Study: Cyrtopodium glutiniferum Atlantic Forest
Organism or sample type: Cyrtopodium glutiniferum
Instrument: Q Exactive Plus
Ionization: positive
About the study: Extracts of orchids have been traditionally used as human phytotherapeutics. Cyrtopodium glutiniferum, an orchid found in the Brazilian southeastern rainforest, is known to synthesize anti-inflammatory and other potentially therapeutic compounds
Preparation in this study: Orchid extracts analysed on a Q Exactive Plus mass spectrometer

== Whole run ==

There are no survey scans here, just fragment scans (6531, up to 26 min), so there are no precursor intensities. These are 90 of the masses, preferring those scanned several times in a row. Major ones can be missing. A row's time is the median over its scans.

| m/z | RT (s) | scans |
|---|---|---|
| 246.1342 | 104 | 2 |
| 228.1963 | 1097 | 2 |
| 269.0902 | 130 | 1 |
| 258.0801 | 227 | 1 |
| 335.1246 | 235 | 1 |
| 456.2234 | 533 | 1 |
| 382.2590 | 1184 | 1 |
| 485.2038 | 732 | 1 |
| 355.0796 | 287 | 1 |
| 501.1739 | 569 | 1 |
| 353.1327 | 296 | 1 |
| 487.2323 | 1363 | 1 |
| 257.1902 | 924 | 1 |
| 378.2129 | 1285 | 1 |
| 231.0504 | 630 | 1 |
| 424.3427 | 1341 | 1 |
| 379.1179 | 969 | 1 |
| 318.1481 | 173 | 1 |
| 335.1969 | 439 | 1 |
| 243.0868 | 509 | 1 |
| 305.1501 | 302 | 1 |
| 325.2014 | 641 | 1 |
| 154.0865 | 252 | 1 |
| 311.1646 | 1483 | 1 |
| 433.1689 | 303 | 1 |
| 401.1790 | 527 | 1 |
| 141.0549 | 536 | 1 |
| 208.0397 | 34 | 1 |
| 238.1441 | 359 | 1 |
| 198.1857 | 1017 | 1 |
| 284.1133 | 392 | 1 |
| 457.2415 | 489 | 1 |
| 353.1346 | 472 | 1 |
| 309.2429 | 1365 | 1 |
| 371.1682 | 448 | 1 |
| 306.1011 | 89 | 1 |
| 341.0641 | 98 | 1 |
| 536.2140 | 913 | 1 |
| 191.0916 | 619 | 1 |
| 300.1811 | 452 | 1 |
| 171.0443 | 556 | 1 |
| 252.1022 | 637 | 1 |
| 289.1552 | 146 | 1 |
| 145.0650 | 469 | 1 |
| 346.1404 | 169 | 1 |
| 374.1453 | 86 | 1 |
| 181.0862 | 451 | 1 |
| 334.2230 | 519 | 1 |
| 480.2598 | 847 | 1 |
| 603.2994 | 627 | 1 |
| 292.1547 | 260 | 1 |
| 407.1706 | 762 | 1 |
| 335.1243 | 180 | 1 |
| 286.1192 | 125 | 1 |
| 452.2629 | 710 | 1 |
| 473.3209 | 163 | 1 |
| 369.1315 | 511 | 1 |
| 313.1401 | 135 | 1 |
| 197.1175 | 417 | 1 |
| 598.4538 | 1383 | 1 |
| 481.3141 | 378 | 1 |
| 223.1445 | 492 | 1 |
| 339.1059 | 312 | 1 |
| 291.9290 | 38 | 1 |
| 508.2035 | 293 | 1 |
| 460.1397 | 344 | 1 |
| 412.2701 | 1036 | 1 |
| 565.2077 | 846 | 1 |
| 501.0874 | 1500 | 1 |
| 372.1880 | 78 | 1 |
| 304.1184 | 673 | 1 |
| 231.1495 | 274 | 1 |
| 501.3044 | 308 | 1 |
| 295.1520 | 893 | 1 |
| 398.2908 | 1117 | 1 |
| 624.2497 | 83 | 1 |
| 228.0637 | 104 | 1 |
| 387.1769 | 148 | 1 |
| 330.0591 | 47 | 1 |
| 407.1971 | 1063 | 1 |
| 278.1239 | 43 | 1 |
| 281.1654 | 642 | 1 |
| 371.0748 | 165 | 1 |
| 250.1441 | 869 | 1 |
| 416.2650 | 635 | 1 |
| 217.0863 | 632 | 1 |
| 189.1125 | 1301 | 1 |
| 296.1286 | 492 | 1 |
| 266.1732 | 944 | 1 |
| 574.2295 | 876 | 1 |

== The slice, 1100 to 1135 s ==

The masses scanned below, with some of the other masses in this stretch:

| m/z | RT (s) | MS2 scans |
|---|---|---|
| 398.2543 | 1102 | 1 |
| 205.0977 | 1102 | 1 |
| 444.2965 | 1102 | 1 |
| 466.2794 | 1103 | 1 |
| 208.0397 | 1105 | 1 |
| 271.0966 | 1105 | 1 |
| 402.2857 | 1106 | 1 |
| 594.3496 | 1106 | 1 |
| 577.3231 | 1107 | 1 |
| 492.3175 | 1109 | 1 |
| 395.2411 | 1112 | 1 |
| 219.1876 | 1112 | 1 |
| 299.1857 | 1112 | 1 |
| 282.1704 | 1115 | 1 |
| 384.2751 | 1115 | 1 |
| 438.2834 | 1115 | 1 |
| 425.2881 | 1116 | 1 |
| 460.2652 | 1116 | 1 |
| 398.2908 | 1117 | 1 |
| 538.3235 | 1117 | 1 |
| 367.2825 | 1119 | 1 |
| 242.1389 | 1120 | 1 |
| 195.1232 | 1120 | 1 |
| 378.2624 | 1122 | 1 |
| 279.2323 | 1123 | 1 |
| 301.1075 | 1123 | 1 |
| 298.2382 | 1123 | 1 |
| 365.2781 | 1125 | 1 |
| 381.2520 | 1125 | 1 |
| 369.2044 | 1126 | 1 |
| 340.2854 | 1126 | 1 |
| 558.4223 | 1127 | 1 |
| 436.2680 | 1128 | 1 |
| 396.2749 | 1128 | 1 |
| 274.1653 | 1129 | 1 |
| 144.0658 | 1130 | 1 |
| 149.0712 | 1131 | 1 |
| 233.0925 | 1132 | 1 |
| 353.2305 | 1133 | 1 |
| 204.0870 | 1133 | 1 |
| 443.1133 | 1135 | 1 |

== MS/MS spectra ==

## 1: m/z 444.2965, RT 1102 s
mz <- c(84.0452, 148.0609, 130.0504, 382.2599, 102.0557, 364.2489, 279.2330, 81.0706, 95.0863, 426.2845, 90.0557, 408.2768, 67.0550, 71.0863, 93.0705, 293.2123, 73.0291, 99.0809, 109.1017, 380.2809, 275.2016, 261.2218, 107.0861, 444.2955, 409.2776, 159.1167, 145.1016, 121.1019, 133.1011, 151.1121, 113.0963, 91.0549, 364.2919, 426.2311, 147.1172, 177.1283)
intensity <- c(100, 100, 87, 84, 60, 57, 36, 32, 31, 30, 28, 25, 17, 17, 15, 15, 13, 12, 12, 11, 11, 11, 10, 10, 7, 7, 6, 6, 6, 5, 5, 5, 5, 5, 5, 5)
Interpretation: C23H42NO7+; most likely C23H41NO7 as [M+H]+. No structure assigned. Class: Carboxylic acids and derivatives.
Peak assignments: 67.0550 C5H7+; 71.0863 C5H11+; 73.0291 C3H5O2+; 81.0706 C6H9+; 84.0452 C4H6NO+; 90.0557 C3H8NO2+; 91.0549 C7H7+; 93.0705 C7H9+; 95.0863 C7H11+; 99.0809 C6H11O+; 102.0557 C4H8NO2+; 107.0861 C8H11+; 109.1017 C8H13+; 113.0963 C7H13O+; 121.1019 C9H13+; 130.0504 C5H8NO3+; 133.1011 C10H13+; 145.1016 C11H13+; 147.1172 C11H15+; 148.0609 C5H10NO4+; 151.1121 C10H15O+; 159.1167 C12H15+; 177.1283 C12H17O+; 261.2218 C18H29O+ (loss of C5H13NO6); 279.2330 C18H31O2+ (loss of C5H11NO5); 293.2123 C18H29O3+ (loss of C5H13NO4); 380.2809 C22H38NO4+ (loss of CH2O2 + H2O); 382.2599 C21H36NO5+ (loss of C2H6O2); 408.2768 C23H38NO5+ (loss of 2 H2O); 444.2955 C23H42NO7+ (precursor)
Chance of each structure for C23H41NO7 [M+H]+: 2-(17-carboxyheptadecanoylamino)pentanedioic acid, O=C(O)CCCCCCCCCCCCCCCCC(=O)NC(CCC(=O)O)C(=O)O (10%); other (90%)

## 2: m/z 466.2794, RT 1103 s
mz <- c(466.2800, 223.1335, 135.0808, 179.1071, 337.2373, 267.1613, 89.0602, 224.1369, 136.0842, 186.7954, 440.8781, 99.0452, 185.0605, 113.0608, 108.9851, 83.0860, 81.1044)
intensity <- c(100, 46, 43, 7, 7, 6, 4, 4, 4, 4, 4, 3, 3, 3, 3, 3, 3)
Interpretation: Elutes with scan 1, and the two masses fit one molecule, C23H41NO7, as [M+H]+ there and [M+Na]+ here. Going by this scan only: C25H40NO7+; most likely C25H36O7 as [M+NH4]+. No structure assigned. Class: Benzene and substituted derivatives.
Peak assignments: 83.0860 C6H11+; 99.0452 C5H7O2+; 113.0608 C6H9O2+; 135.0808 C9H11O+; 179.1071 C11H15O2+; 185.0605 C12H9O2+; 223.1335 C13H19O3+; 267.1613 C15H23O4+ (loss of C10H17NO3); 466.2800 C25H40NO7+ (precursor)
Chance of each structure for C25H36O7 [M+NH4]+: CC(C)(c1ccc(OCCOCCO)cc1)c1ccc(OCCOCCOCCO)cc1 (in silico) (21%); other (79%)

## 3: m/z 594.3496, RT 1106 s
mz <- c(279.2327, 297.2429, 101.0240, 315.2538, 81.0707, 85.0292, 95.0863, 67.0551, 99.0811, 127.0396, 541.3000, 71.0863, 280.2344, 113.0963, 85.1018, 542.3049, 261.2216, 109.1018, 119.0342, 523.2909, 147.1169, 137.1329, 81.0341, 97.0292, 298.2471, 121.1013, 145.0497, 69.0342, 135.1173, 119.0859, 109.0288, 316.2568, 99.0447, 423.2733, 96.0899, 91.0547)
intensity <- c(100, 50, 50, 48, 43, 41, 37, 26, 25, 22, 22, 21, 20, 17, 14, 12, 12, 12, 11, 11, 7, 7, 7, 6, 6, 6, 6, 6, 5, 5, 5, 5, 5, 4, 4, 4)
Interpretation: C28H52NO12+; most likely C28H48O12 as [M+NH4]+. No structure assigned.
Peak assignments: 67.0551 C5H7+; 69.0342 C4H5O+; 71.0863 C5H11+; 81.0341 C5H5O+; 81.0707 C6H9+; 85.0292 C4H5O2+; 85.1018 C6H13+; 95.0863 C7H11+; 97.0292 C5H5O2+; 99.0447 C5H7O2+; 99.0811 C6H11O+; 101.0240 C4H5O3+; 109.0288 C6H5O2+; 109.1018 C8H13+; 113.0963 C7H13O+; 119.0342 C4H7O4+; 119.0859 C9H11+; 121.1013 C9H13+; 127.0396 C6H7O3+; 135.1173 C10H15+; 137.1329 C10H17+; 145.0497 C6H9O4+; 147.1169 C11H15+; 261.2216 C18H29O+; 279.2327 C18H31O2+; 315.2538 C18H35O4+

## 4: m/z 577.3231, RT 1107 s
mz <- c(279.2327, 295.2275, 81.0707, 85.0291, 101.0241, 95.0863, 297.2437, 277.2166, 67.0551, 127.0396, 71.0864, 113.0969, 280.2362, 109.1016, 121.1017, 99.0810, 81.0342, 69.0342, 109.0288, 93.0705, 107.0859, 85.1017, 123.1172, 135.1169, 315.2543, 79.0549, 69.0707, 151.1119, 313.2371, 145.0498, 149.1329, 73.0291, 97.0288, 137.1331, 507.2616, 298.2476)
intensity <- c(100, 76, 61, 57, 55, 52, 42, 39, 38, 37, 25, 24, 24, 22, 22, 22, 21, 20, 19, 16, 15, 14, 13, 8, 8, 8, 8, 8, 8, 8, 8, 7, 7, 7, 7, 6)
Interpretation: Comes out with scan 3, and the two masses fit one molecule, C28H48O12, as [M+NH4]+ there and [M+H]+ here. That would make the ion C28H49O12+.
Peak assignments: 67.0551 C5H7+; 69.0342 C4H5O+; 69.0707 C5H9+; 71.0864 C5H11+; 73.0291 C3H5O2+; 79.0549 C6H7+; 81.0342 C5H5O+; 81.0707 C6H9+; 85.0291 C4H5O2+; 85.1017 C6H13+; 93.0705 C7H9+; 95.0863 C7H11+; 97.0288 C5H5O2+; 99.0810 C6H11O+; 101.0241 C4H5O3+; 107.0859 C8H11+; 109.0288 C6H5O2+; 109.1016 C8H13+; 113.0969 C7H13O+; 121.1017 C9H13+; 123.1172 C9H15+; 127.0396 C6H7O3+; 135.1169 C10H15+; 137.1331 C10H17+; 145.0498 C6H9O4+; 149.1329 C11H17+; 151.1119 C10H15O+; 277.2166 C18H29O2+; 279.2327 C18H31O2+; 295.2275 C18H31O3+; 297.2437 C18H33O3+; 315.2543 C18H35O4+; 507.2616 C27H39O9+

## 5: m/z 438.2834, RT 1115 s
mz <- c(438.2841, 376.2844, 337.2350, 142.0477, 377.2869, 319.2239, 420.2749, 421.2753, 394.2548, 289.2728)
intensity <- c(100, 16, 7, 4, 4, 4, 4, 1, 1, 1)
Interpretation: C22H41NNaO6+; most likely C22H41NO6 as [M+Na]+. No structure assigned.
Peak assignments: 142.0477 C4H9NNaO3+; 376.2844 C21H39NNaO3+ (loss of CH2O3); 420.2749 C22H39NNaO5+ (loss of H2O); 438.2841 C22H41NNaO6+ (precursor)
Chance of each structure for C22H41NO6 [M+Na]+: CC(O)C(NC(=O)CCCCCCCC1OC1CCCCCCCCO)C(=O)O (in silico) (7%); CC(O)C(NC(=O)CCCCCCCCCCCCCCCCC(=O)O)C(=O)O (in silico) (6%); other (87%)

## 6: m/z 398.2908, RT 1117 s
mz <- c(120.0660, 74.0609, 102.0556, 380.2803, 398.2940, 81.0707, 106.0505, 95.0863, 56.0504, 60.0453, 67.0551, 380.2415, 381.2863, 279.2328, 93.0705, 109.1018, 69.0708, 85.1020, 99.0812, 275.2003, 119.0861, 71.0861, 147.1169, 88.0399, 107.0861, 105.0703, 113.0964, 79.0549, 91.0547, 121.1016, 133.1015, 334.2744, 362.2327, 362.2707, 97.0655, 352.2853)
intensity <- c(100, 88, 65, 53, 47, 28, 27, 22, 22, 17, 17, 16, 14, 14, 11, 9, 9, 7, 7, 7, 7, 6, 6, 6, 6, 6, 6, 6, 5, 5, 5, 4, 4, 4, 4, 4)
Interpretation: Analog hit: FA 14:1 amide of threonine | [M+H]+ | delta +70.0419 | +C4H6O. So [M+H]+ of C22H39NO5. Treat the relationship as a lead only.
Peak assignments: 56.0504 C3H6N+; 60.0453 C2H6NO+; 67.0551 C5H7+; 69.0708 C5H9+; 74.0609 C3H8NO+; 79.0549 C6H7+; 81.0707 C6H9+; 88.0399 C3H6NO2+; 93.0705 C7H9+; 95.0863 C7H11+; 97.0655 C6H9O+; 102.0556 C4H8NO2+; 106.0505 C3H8NO3+; 107.0861 C8H11+; 109.1018 C8H13+; 120.0660 C4H10NO3+; 121.1016 C9H13+; 279.2328 C18H31O2+ (loss of C4H9NO3); 380.2803 C22H38NO4+ (loss of H2O); 398.2940 C22H40NO5+ (precursor)

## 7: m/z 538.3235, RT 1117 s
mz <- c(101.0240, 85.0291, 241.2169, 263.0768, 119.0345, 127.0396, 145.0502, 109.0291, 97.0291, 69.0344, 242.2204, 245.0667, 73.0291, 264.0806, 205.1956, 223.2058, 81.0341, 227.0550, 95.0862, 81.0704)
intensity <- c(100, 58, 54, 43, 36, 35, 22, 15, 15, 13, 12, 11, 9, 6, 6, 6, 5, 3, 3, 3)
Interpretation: C25H48NO11+; most likely C25H44O11 as [M+NH4]+. No structure assigned.
Peak assignments: 69.0344 C4H5O+; 73.0291 C3H5O2+; 81.0341 C5H5O+; 85.0291 C4H5O2+; 97.0291 C5H5O2+; 101.0240 C4H5O3+; 109.0291 C6H5O2+; 119.0345 C4H7O4+; 127.0396 C6H7O3+; 145.0502 C6H9O4+; 205.1956 C15H25+; 223.2058 C15H27O+; 241.2169 C15H29O2+; 245.0667 C10H13O7+; 263.0768 C10H15O8+

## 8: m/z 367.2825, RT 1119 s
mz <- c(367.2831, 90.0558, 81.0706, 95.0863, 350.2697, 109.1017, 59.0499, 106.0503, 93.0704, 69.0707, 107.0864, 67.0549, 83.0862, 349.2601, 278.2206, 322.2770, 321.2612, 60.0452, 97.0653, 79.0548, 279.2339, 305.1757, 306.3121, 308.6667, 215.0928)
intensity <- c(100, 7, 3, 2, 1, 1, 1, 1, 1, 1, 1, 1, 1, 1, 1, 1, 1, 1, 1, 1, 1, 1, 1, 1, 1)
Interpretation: By mass alone: 109.1017 C8H13+, 107.0864 C8H11+, 106.0503 C3H8NO3+, 97.0653 C6H9O+, 95.0863 C7H11+, 93.0704 C7H9+, 90.0558 C3H8NO2+, 83.0862 C6H11+, 81.0706 C6H9+, 79.0548 C6H7+, 69.0707 C5H9+, 67.0549 C5H7+, 59.0499 C3H7O+.

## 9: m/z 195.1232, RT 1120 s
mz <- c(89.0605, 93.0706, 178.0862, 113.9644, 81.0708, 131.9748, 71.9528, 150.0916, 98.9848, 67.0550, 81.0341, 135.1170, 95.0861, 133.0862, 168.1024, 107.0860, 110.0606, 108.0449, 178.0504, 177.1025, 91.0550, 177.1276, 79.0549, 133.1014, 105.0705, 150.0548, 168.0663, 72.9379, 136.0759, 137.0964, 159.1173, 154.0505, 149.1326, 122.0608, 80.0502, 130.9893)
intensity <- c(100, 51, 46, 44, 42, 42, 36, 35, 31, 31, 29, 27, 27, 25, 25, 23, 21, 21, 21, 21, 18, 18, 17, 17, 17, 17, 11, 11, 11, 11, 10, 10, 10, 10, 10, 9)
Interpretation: Tentative composition C8H19O5+. Much of the strong signal is not assigned to this ion.

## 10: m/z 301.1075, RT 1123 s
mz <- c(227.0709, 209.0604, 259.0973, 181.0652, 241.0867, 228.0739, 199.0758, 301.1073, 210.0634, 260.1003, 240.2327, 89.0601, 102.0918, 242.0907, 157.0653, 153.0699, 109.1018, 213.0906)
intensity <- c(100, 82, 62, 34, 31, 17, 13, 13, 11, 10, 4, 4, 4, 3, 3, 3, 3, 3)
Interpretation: C17H17O5+; most likely C17H16O5 as [M+H]+. No structure assigned.
Peak assignments: 181.0652 C13H9O+ (loss of C4H8O4); 199.0758 C13H11O2+ (loss of C4H6O3); 209.0604 C14H9O2+ (loss of C3H8O3); 227.0709 C14H11O3+ (loss of C3H6O2); 241.0867 C15H13O3+ (loss of C2H4O2); 259.0973 C15H15O4+ (loss of C2H2O); 301.1073 C17H17O5+ (precursor)

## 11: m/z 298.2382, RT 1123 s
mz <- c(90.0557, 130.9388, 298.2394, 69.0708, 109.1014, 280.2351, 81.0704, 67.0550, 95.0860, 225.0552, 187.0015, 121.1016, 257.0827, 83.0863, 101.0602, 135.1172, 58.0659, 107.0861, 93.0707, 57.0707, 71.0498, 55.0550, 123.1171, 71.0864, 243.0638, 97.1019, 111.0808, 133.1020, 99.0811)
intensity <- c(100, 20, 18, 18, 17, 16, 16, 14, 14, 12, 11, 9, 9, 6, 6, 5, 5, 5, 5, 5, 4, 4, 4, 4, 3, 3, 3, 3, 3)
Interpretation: C17H32NO3+; most likely C17H31NO3 as [M+H]+. No structure assigned.
Peak assignments: 57.0707 C4H9+; 58.0659 C3H8N+; 67.0550 C5H7+; 69.0708 C5H9+; 71.0498 C4H7O+; 81.0704 C6H9+; 83.0863 C6H11+; 90.0557 C3H8NO2+; 93.0707 C7H9+; 95.0860 C7H11+; 101.0602 C5H9O2+ (loss of C12H23NO); 107.0861 C8H11+ (loss of C9H21NO3); 109.1014 C8H13+ (loss of C9H19NO3); 121.1016 C9H13+ (loss of C8H19NO3); 135.1172 C10H15+ (loss of C7H17NO3); 298.2394 C17H32NO3+ (precursor)

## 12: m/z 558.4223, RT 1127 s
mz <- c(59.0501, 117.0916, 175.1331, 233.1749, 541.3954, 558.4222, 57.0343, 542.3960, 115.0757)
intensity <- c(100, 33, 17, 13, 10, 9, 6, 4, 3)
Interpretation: PPG (9), CC(O)COC(C)COC(C)COC(C)COC(C)COC(C)COC(C)COC(C)COC(C)CO; C27H56O10, [M+NH4]+. No standard was run. Class: Organooxygen compounds.
Peak assignments: 57.0343 C3H5O+; 59.0501 C3H7O+; 117.0916 C6H13O2+; 175.1331 C9H19O3+; 233.1749 C12H25O4+; 558.4222 C27H60NO10+ (precursor)
Chance of each structure for C27H56O10 [M+NH4]+: PPG (9), CC(O)COC(C)COC(C)COC(C)COC(C)COC(C)COC(C)COC(C)COC(C)CO (96%); other (4%)

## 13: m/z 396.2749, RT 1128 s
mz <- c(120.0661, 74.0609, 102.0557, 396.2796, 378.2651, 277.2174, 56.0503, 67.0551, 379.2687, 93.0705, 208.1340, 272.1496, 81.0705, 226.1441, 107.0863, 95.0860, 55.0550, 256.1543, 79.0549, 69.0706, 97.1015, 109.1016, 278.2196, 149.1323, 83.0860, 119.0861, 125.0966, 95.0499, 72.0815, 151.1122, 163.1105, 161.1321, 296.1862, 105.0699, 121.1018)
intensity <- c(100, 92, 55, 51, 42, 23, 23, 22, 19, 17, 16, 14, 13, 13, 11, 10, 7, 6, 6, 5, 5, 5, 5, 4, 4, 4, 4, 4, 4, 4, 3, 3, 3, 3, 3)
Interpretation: Neutral losses: H2O to 378.2651. By mass alone: 120.0661 C4H10NO3+, 109.1016 C8H13+, 107.0863 C8H11+, 102.0557 C4H8NO2+, 97.1015 C7H13+, 95.0860 C7H11+, 93.0705 C7H9+, 81.0705 C6H9+, 79.0549 C6H7+, 69.0706 C5H9+, 55.0550 C4H7+.

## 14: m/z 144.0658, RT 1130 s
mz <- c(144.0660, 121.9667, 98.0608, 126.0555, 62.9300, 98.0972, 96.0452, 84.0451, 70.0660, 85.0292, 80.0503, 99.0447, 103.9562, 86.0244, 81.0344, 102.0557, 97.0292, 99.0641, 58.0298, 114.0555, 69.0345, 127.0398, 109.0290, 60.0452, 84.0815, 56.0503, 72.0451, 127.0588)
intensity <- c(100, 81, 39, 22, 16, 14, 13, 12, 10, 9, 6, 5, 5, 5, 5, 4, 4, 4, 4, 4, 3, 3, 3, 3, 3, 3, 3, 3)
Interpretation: Ion formula C6H10NO3+; adduct and structure open.

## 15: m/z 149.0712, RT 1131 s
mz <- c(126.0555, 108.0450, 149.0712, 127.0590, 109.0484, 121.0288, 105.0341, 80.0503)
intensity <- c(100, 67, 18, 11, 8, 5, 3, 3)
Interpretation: Tentative composition C8H9N2O+. Much of the strong signal is not assigned to this ion.

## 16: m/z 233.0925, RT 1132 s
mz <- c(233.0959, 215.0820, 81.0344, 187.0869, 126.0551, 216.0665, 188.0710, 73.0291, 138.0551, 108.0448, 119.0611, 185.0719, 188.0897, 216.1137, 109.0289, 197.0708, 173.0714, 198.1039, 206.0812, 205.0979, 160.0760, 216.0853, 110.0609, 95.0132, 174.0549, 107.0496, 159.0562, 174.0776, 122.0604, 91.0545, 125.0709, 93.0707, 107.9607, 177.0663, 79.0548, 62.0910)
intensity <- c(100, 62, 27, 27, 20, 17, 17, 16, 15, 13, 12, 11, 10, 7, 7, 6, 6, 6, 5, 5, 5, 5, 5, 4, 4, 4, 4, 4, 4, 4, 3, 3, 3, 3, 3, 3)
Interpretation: Neutral losses: NH3 to 216.0665, H2O to 215.0820, CH3NO to 188.0710, CH2O2 to 187.0869. By mass alone: 173.0714 C10H9N2O+, 160.0760 C10H10NO+, 126.0551 C6H8NO2+, 122.0604 C7H8NO+, 119.0611 C7H7N2+, 110.0609 C6H8NO+, 109.0289 C6H5O2+, 108.0448 C6H6NO+, 107.0496 C7H7O+, 95.0132 C5H3O2+, 93.0707 C7H9+, 91.0545 C7H7+, 79.0548 C6H7+, 73.0291 C3H5O2+.

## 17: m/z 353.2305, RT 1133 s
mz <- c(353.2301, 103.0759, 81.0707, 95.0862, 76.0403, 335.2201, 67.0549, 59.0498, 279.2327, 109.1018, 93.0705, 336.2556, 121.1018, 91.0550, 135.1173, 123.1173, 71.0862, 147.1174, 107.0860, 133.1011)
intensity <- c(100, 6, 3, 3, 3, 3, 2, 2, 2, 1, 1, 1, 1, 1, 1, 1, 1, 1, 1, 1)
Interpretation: C18H34NaO5+; most likely C18H34O5 as [M+Na]+. No structure assigned.
Peak assignments: 59.0498 C3H7O+; 67.0549 C5H7+; 71.0862 C5H11+; 81.0707 C6H9+; 91.0550 C7H7+; 93.0705 C7H9+; 95.0862 C7H11+; 103.0759 C5H11O2+; 107.0860 C8H11+; 109.1018 C8H13+; 121.1018 C9H13+; 123.1173 C9H15+; 133.1011 C10H13+; 135.1173 C10H15+; 147.1174 C11H15+; 279.2327 C18H31O2+; 335.2201 C18H32NaO4+ (loss of H2O); 353.2301 C18H34NaO5+ (precursor)

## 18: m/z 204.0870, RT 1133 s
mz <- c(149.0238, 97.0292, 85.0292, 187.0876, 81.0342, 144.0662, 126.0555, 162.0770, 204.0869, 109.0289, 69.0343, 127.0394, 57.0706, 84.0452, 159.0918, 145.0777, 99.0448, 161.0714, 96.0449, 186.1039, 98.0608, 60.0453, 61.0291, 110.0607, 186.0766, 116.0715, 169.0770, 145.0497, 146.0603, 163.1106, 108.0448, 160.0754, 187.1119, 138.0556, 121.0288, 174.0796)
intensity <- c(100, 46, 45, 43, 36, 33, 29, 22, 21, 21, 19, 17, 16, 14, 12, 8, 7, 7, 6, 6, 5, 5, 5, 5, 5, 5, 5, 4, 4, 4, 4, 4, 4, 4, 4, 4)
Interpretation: Ion formula C8H14NO5+; adduct and structure open.
Peak assignments: 57.0706 C4H9+ (loss of C4H5NO5); 60.0453 C2H6NO+ (loss of C6H8O4); 61.0291 C2H5O2+ (loss of C6H9NO3); 69.0343 C4H5O+ (loss of C4H9NO4); 81.0342 C5H5O+ (loss of C3H9NO4); 84.0452 C4H6NO+ (loss of C4H8O4); 85.0292 C4H5O2+ (loss of C4H9NO3); 96.0449 C5H6NO+ (loss of C3H8O4); 97.0292 C5H5O2+ (loss of C3H9NO3); 98.0608 C5H8NO+ (loss of C3H6O4); 99.0448 C5H7O2+ (loss of C3H7NO3); 108.0448 C6H6NO+; 109.0289 C6H5O2+; 110.0607 C6H8NO+ (loss of C2H6O4); 116.0715 C5H10NO2+ (loss of C3H4O3); 126.0555 C6H8NO2+ (loss of C2H6O3); 127.0394 C6H7O3+ (loss of C2H7NO2); 144.0662 C6H10NO3+ (loss of C2H4O2); 145.0497 C6H9O4+ (loss of C2H5NO); 162.0770 C6H12NO4+ (loss of C2H2O); 186.0766 C8H12NO4+ (loss of H2O); 204.0869 C8H14NO5+ (precursor)

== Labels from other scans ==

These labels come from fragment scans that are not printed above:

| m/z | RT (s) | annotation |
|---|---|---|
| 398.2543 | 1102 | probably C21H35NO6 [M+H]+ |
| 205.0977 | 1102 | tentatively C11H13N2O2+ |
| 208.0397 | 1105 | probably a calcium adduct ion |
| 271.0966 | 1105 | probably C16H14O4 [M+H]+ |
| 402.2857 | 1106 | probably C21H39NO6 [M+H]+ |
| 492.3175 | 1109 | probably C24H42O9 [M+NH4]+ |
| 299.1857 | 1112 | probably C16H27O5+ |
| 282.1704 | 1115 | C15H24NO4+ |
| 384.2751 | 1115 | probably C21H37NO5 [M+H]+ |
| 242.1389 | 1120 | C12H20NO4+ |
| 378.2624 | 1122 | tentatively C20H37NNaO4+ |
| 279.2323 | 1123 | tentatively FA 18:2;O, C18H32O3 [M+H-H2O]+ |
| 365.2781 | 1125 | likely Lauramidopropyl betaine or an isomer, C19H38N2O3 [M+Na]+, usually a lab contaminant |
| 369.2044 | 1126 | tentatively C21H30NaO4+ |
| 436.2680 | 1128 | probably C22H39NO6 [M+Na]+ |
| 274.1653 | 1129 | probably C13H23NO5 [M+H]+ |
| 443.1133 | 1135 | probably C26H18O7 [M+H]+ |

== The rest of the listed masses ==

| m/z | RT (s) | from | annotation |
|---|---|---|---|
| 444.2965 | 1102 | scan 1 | probably C23H41NO7 [M+H]+ |
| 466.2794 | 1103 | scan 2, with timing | probably C25H36O7 [M+NH4]+, though it may just be [M+Na]+ of the molecule that gives 444.2965 (C23H41NO7) |
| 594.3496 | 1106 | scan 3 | probably C28H48O12 [M+NH4]+ |
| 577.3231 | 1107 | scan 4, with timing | probably [M+H]+ of the molecule that gives 594.3496 (C28H48O12) |
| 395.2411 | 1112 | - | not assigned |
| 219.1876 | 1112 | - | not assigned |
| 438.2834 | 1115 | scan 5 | probably C22H41NO6 [M+Na]+ |
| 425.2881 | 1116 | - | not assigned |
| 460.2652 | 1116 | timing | probably [M+2Na-H]+ of the molecule that gives 438.2834 (C22H41NO6) |
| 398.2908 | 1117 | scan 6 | probably C22H39NO5 [M+H]+ |
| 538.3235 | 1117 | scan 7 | probably C25H44O11 [M+NH4]+ |
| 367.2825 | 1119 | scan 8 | not assigned |
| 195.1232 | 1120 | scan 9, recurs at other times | tentatively C8H19O5+ (the spectrum may be mixed) (perhaps background, or a peak's tail) |
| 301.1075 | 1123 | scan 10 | probably C17H16O5 [M+H]+ |
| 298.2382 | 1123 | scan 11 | probably C17H31NO3 [M+H]+ |
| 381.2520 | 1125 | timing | probably [M+K]+ of the molecule that gives 365.2781 (likely Lauramidopropyl betaine or an isomer), usually a lab contaminant |
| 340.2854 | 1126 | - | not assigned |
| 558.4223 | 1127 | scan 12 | PPG (9), C27H56O10 [M+NH4]+, usually a lab contaminant |
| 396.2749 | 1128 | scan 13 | not assigned |
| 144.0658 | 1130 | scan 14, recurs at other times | probably C6H10NO3+ (perhaps background, or a peak's tail) |
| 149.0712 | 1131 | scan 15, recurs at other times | tentatively C8H9N2O+ (the spectrum may be mixed) (perhaps background, or a peak's tail) |
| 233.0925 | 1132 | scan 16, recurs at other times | not assigned (perhaps background, or a peak's tail) |
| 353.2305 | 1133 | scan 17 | probably C18H34O5 [M+Na]+ |
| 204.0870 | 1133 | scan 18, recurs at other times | C8H14NO5+ (perhaps background, or a peak's tail) |

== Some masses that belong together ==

- At 1106 s, 2 masses probably come from one molecule, C28H48O12: 594.3496 [M+NH4]+ and 577.3231 [M+H]+.
- At 1115 s, 2 masses probably come from one molecule, C22H41NO6: 438.2834 [M+Na]+ and 460.2652 [M+2Na-H]+.
- At 1125 s, 2 masses probably come from one molecule, likely Lauramidopropyl betaine or an isomer (C19H38N2O3), usually a lab contaminant: 365.2781 [M+Na]+ and 381.2520 [M+K]+.